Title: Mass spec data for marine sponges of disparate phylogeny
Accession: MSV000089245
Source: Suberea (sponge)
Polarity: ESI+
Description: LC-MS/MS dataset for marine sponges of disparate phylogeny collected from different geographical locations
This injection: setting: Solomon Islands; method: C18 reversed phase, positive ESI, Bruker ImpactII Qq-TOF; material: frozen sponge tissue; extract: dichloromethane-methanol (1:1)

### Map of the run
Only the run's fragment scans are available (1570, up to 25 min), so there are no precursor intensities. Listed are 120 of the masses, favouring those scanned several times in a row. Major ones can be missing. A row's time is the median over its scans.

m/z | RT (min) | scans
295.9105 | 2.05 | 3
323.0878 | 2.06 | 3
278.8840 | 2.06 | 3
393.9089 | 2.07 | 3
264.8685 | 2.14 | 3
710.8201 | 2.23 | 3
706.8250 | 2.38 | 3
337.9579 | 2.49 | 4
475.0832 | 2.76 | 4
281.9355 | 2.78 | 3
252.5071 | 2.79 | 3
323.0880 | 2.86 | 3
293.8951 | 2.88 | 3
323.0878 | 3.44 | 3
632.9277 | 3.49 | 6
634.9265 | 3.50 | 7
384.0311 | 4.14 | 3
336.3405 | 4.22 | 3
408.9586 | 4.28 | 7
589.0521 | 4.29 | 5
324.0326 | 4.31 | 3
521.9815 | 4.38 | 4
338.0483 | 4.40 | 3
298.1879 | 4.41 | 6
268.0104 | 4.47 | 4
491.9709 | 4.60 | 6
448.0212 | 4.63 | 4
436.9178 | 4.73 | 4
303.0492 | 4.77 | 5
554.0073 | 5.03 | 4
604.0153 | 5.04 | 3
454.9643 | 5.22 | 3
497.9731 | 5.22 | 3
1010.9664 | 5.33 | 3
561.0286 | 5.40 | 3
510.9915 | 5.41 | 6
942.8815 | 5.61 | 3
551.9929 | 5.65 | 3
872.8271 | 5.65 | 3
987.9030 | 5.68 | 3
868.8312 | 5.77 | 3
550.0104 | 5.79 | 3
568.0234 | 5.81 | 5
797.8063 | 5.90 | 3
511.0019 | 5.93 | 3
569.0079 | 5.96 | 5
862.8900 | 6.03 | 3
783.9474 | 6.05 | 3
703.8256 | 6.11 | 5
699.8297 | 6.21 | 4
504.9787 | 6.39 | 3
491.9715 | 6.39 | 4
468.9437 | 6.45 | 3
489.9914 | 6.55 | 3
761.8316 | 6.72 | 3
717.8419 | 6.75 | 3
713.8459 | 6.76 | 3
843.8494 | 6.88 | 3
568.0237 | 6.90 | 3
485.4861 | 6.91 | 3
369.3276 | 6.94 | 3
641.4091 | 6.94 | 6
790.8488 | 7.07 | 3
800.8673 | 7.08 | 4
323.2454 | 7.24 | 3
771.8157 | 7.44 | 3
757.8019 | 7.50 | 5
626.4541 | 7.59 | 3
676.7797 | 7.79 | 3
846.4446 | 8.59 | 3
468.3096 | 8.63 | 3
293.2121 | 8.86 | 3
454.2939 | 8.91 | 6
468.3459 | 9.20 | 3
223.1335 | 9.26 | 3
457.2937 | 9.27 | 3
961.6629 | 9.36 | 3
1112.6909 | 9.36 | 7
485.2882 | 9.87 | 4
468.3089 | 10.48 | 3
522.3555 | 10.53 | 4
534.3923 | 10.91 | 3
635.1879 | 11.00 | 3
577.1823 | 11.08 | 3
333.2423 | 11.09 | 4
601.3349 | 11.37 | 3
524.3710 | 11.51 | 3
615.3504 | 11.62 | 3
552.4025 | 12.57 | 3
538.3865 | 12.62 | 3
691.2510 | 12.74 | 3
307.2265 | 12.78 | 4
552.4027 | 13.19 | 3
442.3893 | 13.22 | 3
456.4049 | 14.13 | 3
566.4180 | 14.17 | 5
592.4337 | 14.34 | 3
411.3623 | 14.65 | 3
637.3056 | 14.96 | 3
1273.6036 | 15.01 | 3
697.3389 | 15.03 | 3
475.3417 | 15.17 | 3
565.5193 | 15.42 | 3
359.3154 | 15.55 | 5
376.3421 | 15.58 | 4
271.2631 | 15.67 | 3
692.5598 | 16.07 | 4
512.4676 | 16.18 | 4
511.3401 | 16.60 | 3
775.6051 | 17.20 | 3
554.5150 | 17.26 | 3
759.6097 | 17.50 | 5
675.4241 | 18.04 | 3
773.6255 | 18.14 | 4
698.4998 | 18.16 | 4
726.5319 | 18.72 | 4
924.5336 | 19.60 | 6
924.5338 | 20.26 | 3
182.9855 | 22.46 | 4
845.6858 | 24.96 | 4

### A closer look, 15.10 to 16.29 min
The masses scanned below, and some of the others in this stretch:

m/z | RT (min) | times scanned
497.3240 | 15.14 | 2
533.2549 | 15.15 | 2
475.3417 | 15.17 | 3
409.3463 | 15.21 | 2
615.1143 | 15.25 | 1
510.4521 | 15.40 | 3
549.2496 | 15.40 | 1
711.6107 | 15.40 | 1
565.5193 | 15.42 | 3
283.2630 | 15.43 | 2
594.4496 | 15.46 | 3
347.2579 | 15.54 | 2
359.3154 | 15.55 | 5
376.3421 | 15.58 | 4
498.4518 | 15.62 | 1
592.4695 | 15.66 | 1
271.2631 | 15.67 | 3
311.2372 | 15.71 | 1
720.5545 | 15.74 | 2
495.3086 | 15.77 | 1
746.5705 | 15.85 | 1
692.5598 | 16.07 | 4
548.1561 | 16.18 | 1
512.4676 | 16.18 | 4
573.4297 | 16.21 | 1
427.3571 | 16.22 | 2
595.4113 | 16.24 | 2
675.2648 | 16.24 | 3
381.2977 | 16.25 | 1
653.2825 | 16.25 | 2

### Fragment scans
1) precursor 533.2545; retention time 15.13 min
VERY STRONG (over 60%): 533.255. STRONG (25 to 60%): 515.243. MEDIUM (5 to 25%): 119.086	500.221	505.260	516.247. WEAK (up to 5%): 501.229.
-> Likely formula C33H32N4O3 ([M+H]+, ion C33H33N4O3+).
Annotated peaks:
- 119.086 C9H11+
- 500.221 C32H28N4O2+•
- 501.229 C32H29N4O2+ (loss of CH4O)
- 505.260 C32H33N4O2+ (loss of CO)
- 515.243 C33H31N4O2+ (loss of H2O)
- 533.255 precursor

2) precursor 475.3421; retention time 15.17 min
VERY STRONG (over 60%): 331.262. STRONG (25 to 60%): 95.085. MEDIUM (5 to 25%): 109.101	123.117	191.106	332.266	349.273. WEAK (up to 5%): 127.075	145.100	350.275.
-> The ion is C29H47O5+.
Annotated peaks:
- 95.085 C7H11+
- 109.101 C8H13+
- 123.117 C9H15+
- 127.075 C7H11O2+
- 191.106 C12H15O2+
- 331.262 C22H35O2+
- 349.273 C22H37O3+

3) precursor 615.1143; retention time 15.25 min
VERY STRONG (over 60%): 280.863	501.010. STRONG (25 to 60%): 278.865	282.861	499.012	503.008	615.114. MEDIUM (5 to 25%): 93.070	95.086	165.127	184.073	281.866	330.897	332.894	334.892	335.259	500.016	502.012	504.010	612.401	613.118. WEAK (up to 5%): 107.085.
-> Low-mass fragments fit 95.086 C7H11+, 93.070 C7H9+. Formula: undetermined. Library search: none.

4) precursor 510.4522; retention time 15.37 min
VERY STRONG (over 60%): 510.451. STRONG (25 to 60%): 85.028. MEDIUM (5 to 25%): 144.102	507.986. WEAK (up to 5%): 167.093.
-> Tentative composition C31H60NO4+. Class: Fatty Acyls.
Annotated peaks:
- 85.028 C4H5O2+
- 144.102 C7H14NO2+
- 510.451 precursor

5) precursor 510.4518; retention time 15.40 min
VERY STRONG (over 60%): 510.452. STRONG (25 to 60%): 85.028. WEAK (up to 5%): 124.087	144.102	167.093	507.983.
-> Tentative composition C31H60NO4+. Class: Fatty Acyls.
Annotated peaks:
- 85.028 C4H5O2+
- 144.102 C7H14NO2+
- 510.452 precursor

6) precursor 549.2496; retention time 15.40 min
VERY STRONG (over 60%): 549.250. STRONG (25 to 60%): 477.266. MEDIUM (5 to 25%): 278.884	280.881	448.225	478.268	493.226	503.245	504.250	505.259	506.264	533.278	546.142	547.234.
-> Likely formula C33H32N4O4 ([M+H]+, ion C33H33N4O4+). Class: Tetrapyrroles and derivatives.
Annotated peaks:
- 477.266 C31H33N4O+ (loss of C2O3)
- 493.226 C32H31NO4+•
- 503.245 C32H31N4O2+ (loss of CH2O2)
- 504.250 C32H32N4O2+•
- 505.259 C32H33N4O2+ (loss of CO2)
- 549.250 precursor
Candidates for C33H32N4O4 [M+H]+, with the chance of each:
- C=Cc1c(C)c2cc3nc4c5c6nc(cc7[nH]c(cc1[nH]2)c(C)c7CC)C(C)=C6C(=O)OC5(O)C(=O)CCC4C3C, p=35%
- C=CC1=C(C)c2cc3[nH]c(c4c5[nH]c(cc6nc(cc1n2)C(C)=C6CC)c(C)c5C(=O)OC4=O)C(CCC=O)C3C (in silico), p=4%
- other, p=61%

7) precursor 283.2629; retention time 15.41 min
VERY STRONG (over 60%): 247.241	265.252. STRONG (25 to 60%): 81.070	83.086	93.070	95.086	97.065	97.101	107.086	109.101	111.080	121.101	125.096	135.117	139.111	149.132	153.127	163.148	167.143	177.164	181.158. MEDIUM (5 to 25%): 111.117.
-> The ion is C18H35O2+.
Annotated peaks:
- 81.070 C6H9+
- 83.086 C6H11+
- 93.070 C7H9+
- 95.086 C7H11+
- 97.065 C6H9O+
- 97.101 C7H13+
- 107.086 C8H11+
- 109.101 C8H13+
- 111.080 C7H11O+
- 111.117 C8H15+
- 121.101 C9H13+
- 125.096 C8H13O+
- 135.117 C10H15+
- 139.111 C9H15O+
- 149.132 C11H17+
- 153.127 C10H17O+
- 167.143 C11H19O+
- 181.158 C12H21O+
- 247.241 C18H31+ (loss of 2 H2O)
- 265.252 C18H33O+ (loss of H2O)

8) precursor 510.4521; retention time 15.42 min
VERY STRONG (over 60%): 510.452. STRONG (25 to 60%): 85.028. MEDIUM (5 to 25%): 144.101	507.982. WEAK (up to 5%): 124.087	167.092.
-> Tentative composition C31H60NO4+. Class: Fatty Acyls.
Annotated peaks:
- 85.028 C4H5O2+
- 510.452 precursor

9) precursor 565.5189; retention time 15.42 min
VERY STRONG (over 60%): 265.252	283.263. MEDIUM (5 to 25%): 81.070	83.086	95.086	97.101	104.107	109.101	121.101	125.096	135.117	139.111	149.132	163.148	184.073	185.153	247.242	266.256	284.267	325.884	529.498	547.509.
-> The ion is C36H69O4+. Class: Fatty Acyls.
Annotated peaks:
- 81.070 C6H9+
- 83.086 C6H11+
- 95.086 C7H11+
- 97.101 C7H13+
- 109.101 C8H13+
- 121.101 C9H13+
- 125.096 C8H13O+
- 135.117 C10H15+
- 139.111 C9H15O+
- 149.132 C11H17+
- 163.148 C12H19+
- 185.153 C11H21O2+
- 247.242 C18H31+
- 265.252 C18H33O+
- 283.263 C18H35O2+
- 529.498 C36H65O2+ (loss of 2 H2O)
- 547.509 C36H67O3+ (loss of H2O)

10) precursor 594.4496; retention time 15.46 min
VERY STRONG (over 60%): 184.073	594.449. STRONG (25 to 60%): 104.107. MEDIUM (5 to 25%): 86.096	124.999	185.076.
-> LPC 23:0, C31H64NO7P, [M+H]+; lysophosphatidylcholine by its class-specific fragments.
Annotated peaks:
- 86.096 C5H12N+
- 104.107 C5H14NO+
- 124.999 C2H6O4P+
- 184.073 C5H15NO4P+
- 594.449 precursor

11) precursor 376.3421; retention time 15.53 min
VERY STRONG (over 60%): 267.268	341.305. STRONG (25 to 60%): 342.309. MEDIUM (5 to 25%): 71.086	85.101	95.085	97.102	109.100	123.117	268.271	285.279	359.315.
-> Likely formula C21H42O4 ([M+NH4]+, ion C21H46NO4+). Class: Glycerolipids.
Annotated peaks:
- 71.086 C5H11+
- 85.101 C6H13+
- 95.085 C7H11+
- 97.102 C7H13+
- 109.100 C8H13+
- 123.117 C9H15+
- 267.268 C18H35O+
- 285.279 C18H37O2+ (loss of C3H9NO2)
- 341.305 C21H41O3+ (loss of H2O + NH3)
- 359.315 C21H43O4+ (loss of NH3)

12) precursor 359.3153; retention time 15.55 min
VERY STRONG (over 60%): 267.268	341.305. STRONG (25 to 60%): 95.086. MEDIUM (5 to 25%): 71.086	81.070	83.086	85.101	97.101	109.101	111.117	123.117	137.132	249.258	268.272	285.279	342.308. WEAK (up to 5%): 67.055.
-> Comes out with scan 11, and the two masses fit one molecule, C21H42O4, as [M+NH4]+ there and [M+H]+ here. Level 3: C21H42O4 | [M+H]+ | MG 18:0 or isomer. Branching and the place of the chain on the backbone are not determined.
Annotated peaks:
- 67.055 C5H7+
- 71.086 C5H11+
- 81.070 C6H9+
- 83.086 C6H11+
- 85.101 C6H13+
- 95.086 C7H11+
- 97.101 C7H13+
- 109.101 C8H13+
- 111.117 C8H15+
- 123.117 C9H15+
- 137.132 C10H17+
- 249.258 C18H33+
- 267.268 C18H35O+ (loss of C3H8O3)
- 285.279 C18H37O2+ (loss of C3H6O2)
- 341.305 C21H41O3+ (loss of H2O)

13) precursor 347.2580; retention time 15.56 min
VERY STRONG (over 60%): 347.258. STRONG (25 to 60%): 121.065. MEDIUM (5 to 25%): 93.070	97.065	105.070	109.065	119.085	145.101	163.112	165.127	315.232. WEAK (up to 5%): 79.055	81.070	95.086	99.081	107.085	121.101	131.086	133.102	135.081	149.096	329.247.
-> The ion is C22H35O3+.
Annotated peaks:
- 79.055 C6H7+
- 81.070 C6H9+
- 93.070 C7H9+
- 95.086 C7H11+
- 97.065 C6H9O+
- 99.081 C6H11O+
- 105.070 C8H9+
- 107.085 C8H11+
- 109.065 C7H9O+
- 119.085 C9H11+
- 121.065 C8H9O+
- 121.101 C9H13+
- 131.086 C10H11+
- 133.102 C10H13+
- 135.081 C9H11O+
- 145.101 C11H13+
- 149.096 C10H13O+
- 163.112 C11H15O+
- 165.127 C11H17O+
- 315.232 C21H31O2+ (loss of CH4O)
- 329.247 C22H33O2+ (loss of H2O)
- 347.258 precursor
Candidates for C22H34O3 [M+H]+, with the chance of each:
- COC1(OC)CCC2=C(CC(C)C3C2C(C)CC2(C)C(=O)CCC32)C1, p=15%
- COC1(OC)CCC2=C(CC(C)C3C2CCC2(C)C(=O)C(C)CC32)C1, p=7%
- other, p=78%

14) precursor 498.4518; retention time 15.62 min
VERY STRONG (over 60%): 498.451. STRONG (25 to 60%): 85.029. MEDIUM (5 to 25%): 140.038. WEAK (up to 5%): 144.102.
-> The ion is C30H60NO4+. Class: Fatty Acyls.
Annotated peaks:
- 85.029 C4H5O2+
- 144.102 C7H14NO2+
- 498.451 precursor

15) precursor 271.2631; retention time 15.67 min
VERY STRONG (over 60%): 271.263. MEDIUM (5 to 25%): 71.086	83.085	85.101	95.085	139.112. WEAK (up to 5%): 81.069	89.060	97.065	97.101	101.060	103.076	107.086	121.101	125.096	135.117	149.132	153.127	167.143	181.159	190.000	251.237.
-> Likely formula C17H34O2 ([M+H]+, ion C17H35O2+). Class: Fatty Acyls.
Annotated peaks:
- 71.086 C5H11+
- 81.069 C6H9+
- 83.085 C6H11+
- 85.101 C6H13+
- 95.085 C7H11+
- 97.065 C6H9O+
- 97.101 C7H13+
- 101.060 C5H9O2+
- 103.076 C5H11O2+
- 107.086 C8H11+
- 121.101 C9H13+
- 125.096 C8H13O+
- 135.117 C10H15+
- 139.112 C9H15O+
- 149.132 C11H17+
- 271.263 precursor

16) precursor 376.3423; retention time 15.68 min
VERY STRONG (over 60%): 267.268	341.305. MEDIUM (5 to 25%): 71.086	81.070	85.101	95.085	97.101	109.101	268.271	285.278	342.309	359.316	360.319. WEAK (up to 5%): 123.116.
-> Appears at about the same time as scan 12, and the two masses fit one molecule, C21H42O4, as [M+H]+ there and [M+NH4]+ here. Level 3: C21H42O4 | [M+NH4]+ | MG 18:0 or isomer. The spectrum gives chain length, not branching or attachment site.
Annotated peaks:
- 71.086 C5H11+
- 81.070 C6H9+
- 85.101 C6H13+
- 95.085 C7H11+
- 97.101 C7H13+
- 109.101 C8H13+
- 123.116 C9H15+
- 267.268 C18H35O+
- 285.278 C18H37O2+ (loss of C3H9NO2)
- 341.305 C21H41O3+ (loss of H2O + NH3)
- 359.316 C21H43O4+ (loss of NH3)

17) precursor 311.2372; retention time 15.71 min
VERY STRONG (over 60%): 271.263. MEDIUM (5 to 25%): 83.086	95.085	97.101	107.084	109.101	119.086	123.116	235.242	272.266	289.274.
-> Low-mass fragments fit 123.116 C9H15+, 119.086 C9H11+, 109.101 C8H13+, 97.101 C7H13+, 95.085 C7H11+, 83.086 C6H11+. Formula: undetermined. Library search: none.

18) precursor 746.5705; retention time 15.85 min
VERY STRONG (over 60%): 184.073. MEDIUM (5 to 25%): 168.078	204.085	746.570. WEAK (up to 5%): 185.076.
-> Likely formula C41H80NO8P ([M+H]+, ion C41H81NO8P+). Class: Glycerophospholipids.
Annotated peaks:
- 168.078 C5H15NO3P+
- 184.073 C5H15NO4P+
- 746.570 precursor

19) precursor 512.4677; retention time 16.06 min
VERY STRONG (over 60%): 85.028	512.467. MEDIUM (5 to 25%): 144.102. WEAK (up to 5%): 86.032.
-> The ion is C31H62NO4+. Class: Fatty Acyls.
Annotated peaks:
- 85.028 C4H5O2+
- 144.102 C7H14NO2+
- 512.467 precursor

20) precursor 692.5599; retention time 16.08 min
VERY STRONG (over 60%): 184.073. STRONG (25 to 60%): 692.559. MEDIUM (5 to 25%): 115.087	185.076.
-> Lipid: PC O-30:0 (C38H78NO7P, [M+H]+).
Annotated peaks:
- 184.073 C5H15NO4P+
- 692.559 precursor

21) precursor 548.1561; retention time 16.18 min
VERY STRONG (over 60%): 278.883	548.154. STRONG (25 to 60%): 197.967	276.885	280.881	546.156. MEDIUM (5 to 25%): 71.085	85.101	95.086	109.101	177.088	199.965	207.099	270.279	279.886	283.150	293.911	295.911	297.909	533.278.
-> Low-mass fragments fit 109.101 C8H13+, 95.086 C7H11+, 85.101 C6H13+, 71.085 C5H11+. Formula: undetermined. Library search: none.

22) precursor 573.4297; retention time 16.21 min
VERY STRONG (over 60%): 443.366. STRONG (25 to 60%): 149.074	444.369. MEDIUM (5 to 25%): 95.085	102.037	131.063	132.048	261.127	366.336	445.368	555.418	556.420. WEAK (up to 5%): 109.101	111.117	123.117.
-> Likely formula C31H60N2O5S ([M+H]+, ion C31H61N2O5S+). Class: Fatty Acyls.
Annotated peaks:
- 95.085 C7H11+
- 102.037 C4H8NS+
- 109.101 C8H13+
- 111.117 C8H15+
- 123.117 C9H15+
- 131.063 C5H11N2S+
- 132.048 C5H10NOS+
- 149.074 C5H13N2OS+
- 366.336 C23H44NO2+
- 443.366 C25H51N2O2S+
- 555.418 C31H59N2O4S+ (loss of H2O)
Candidates for C31H60N2O5S [M+H]+, with the chance of each:
- CCCCCCCCCCCCCCCCCCCC(=O)SCCNC(=O)CCNC(=O)C(O)C(C)(C)CO (in silico), p=21%
- other, p=79%

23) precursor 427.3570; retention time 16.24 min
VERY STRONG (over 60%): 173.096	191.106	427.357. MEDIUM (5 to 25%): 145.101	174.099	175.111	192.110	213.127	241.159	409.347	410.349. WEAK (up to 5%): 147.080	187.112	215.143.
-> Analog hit: Ergosterol peroxide | CC(C)C(C)C=CC(C)C1CCC2C1(C)CCC1C23C=CC2(CC(O)CCC12C)OO3 | [M+H-H2O]+ | delta +16.0313 | +CH4. That gives C29H47O2+. The link is tentative.
Annotated peaks:
- 145.101 C11H13+
- 147.080 C10H11O+
- 173.096 C12H13O+
- 175.111 C12H15O+
- 187.112 C13H15O+
- 191.106 C12H15O2+
- 213.127 C15H17O+
- 215.143 C15H19O+
- 241.159 C17H21O+
- 409.347 C29H45O+ (loss of H2O)
- 427.357 precursor

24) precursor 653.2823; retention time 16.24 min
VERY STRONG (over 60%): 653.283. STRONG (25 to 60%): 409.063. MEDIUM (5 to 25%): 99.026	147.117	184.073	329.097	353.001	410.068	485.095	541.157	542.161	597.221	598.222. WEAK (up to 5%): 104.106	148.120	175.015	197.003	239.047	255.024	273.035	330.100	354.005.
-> Mass differences fit C4H8 to 597.221. Low-mass fragments fit 147.117 C11H15+, 104.106 C5H14NO+. Formula: undetermined. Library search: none.

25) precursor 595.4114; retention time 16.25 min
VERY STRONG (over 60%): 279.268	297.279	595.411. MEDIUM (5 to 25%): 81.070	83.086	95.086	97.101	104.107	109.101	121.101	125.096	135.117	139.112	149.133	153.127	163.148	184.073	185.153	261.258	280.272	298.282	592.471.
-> Appears at about the same time as scan 22, and the two masses fit one molecule, C31H60N2O5S, as [M+H]+ there and [M+Na]+ here. The ion is then C31H60N2NaO5S+.
Annotated peaks:
- 81.070 C6H9+
- 83.086 C6H11+
- 95.086 C7H11+
- 97.101 C7H13+
- 104.107 C5H14NO+
- 109.101 C8H13+
- 121.101 C9H13+
- 125.096 C8H13O+
- 135.117 C10H15+
- 139.112 C9H15O+
- 149.133 C11H17+
- 153.127 C10H17O+
- 163.148 C12H19+
- 185.153 C11H21O2+
- 261.258 C19H33+
- 279.268 C19H35O+
- 297.279 C19H37O2+
- 595.411 precursor

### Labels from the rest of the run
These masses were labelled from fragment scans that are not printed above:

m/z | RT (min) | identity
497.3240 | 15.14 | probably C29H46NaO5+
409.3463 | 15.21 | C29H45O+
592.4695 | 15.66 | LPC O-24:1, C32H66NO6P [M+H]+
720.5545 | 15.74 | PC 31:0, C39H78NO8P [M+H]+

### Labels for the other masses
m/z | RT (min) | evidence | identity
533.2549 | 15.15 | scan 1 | probably C33H32N4O3 [M+H]+
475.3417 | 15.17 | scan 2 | C29H47O5+
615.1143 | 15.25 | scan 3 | unlabelled
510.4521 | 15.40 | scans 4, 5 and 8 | tentatively C31H60NO4+
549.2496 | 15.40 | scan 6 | probably C33H32N4O4 [M+H]+
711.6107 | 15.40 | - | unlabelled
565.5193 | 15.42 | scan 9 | C36H69O4+
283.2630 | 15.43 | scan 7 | C18H35O2+
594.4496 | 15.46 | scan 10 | LPC 23:0, C31H64NO7P [M+H]+
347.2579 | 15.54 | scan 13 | C22H35O3+
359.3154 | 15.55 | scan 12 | tentatively MG 18:0 or an isomer, C21H42O4 [M+H]+
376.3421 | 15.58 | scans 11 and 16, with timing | probably [M+NH4]+ of the molecule that gives 359.3154 (tentatively MG 18:0 or an isomer)
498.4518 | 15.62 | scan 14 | C30H60NO4+
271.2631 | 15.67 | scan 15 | probably C17H34O2 [M+H]+
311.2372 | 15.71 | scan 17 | unlabelled
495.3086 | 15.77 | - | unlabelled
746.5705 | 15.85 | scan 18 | probably C41H80NO8P [M+H]+
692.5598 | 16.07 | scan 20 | PC O-30:0, C38H78NO7P [M+H]+
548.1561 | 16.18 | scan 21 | unlabelled
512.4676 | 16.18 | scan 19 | C31H62NO4+
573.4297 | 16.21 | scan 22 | probably C31H60N2O5S [M+H]+
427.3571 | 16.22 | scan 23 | C29H47O2+
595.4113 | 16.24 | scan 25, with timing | probably [M+Na]+ of the molecule that gives 573.4297 (C31H60N2O5S)
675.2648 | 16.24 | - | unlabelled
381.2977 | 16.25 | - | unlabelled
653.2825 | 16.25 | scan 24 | unlabelled

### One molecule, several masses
- At 15.55 min, 2 masses probably come from one molecule, tentatively MG 18:0 or an isomer (C21H42O4): 359.3154 [M+H]+ and 376.3421 [M+NH4]+.
- At 16.21 min, 2 masses probably come from one molecule, C31H60N2O5S: 573.4297 [M+H]+ and 595.4113 [M+Na]+.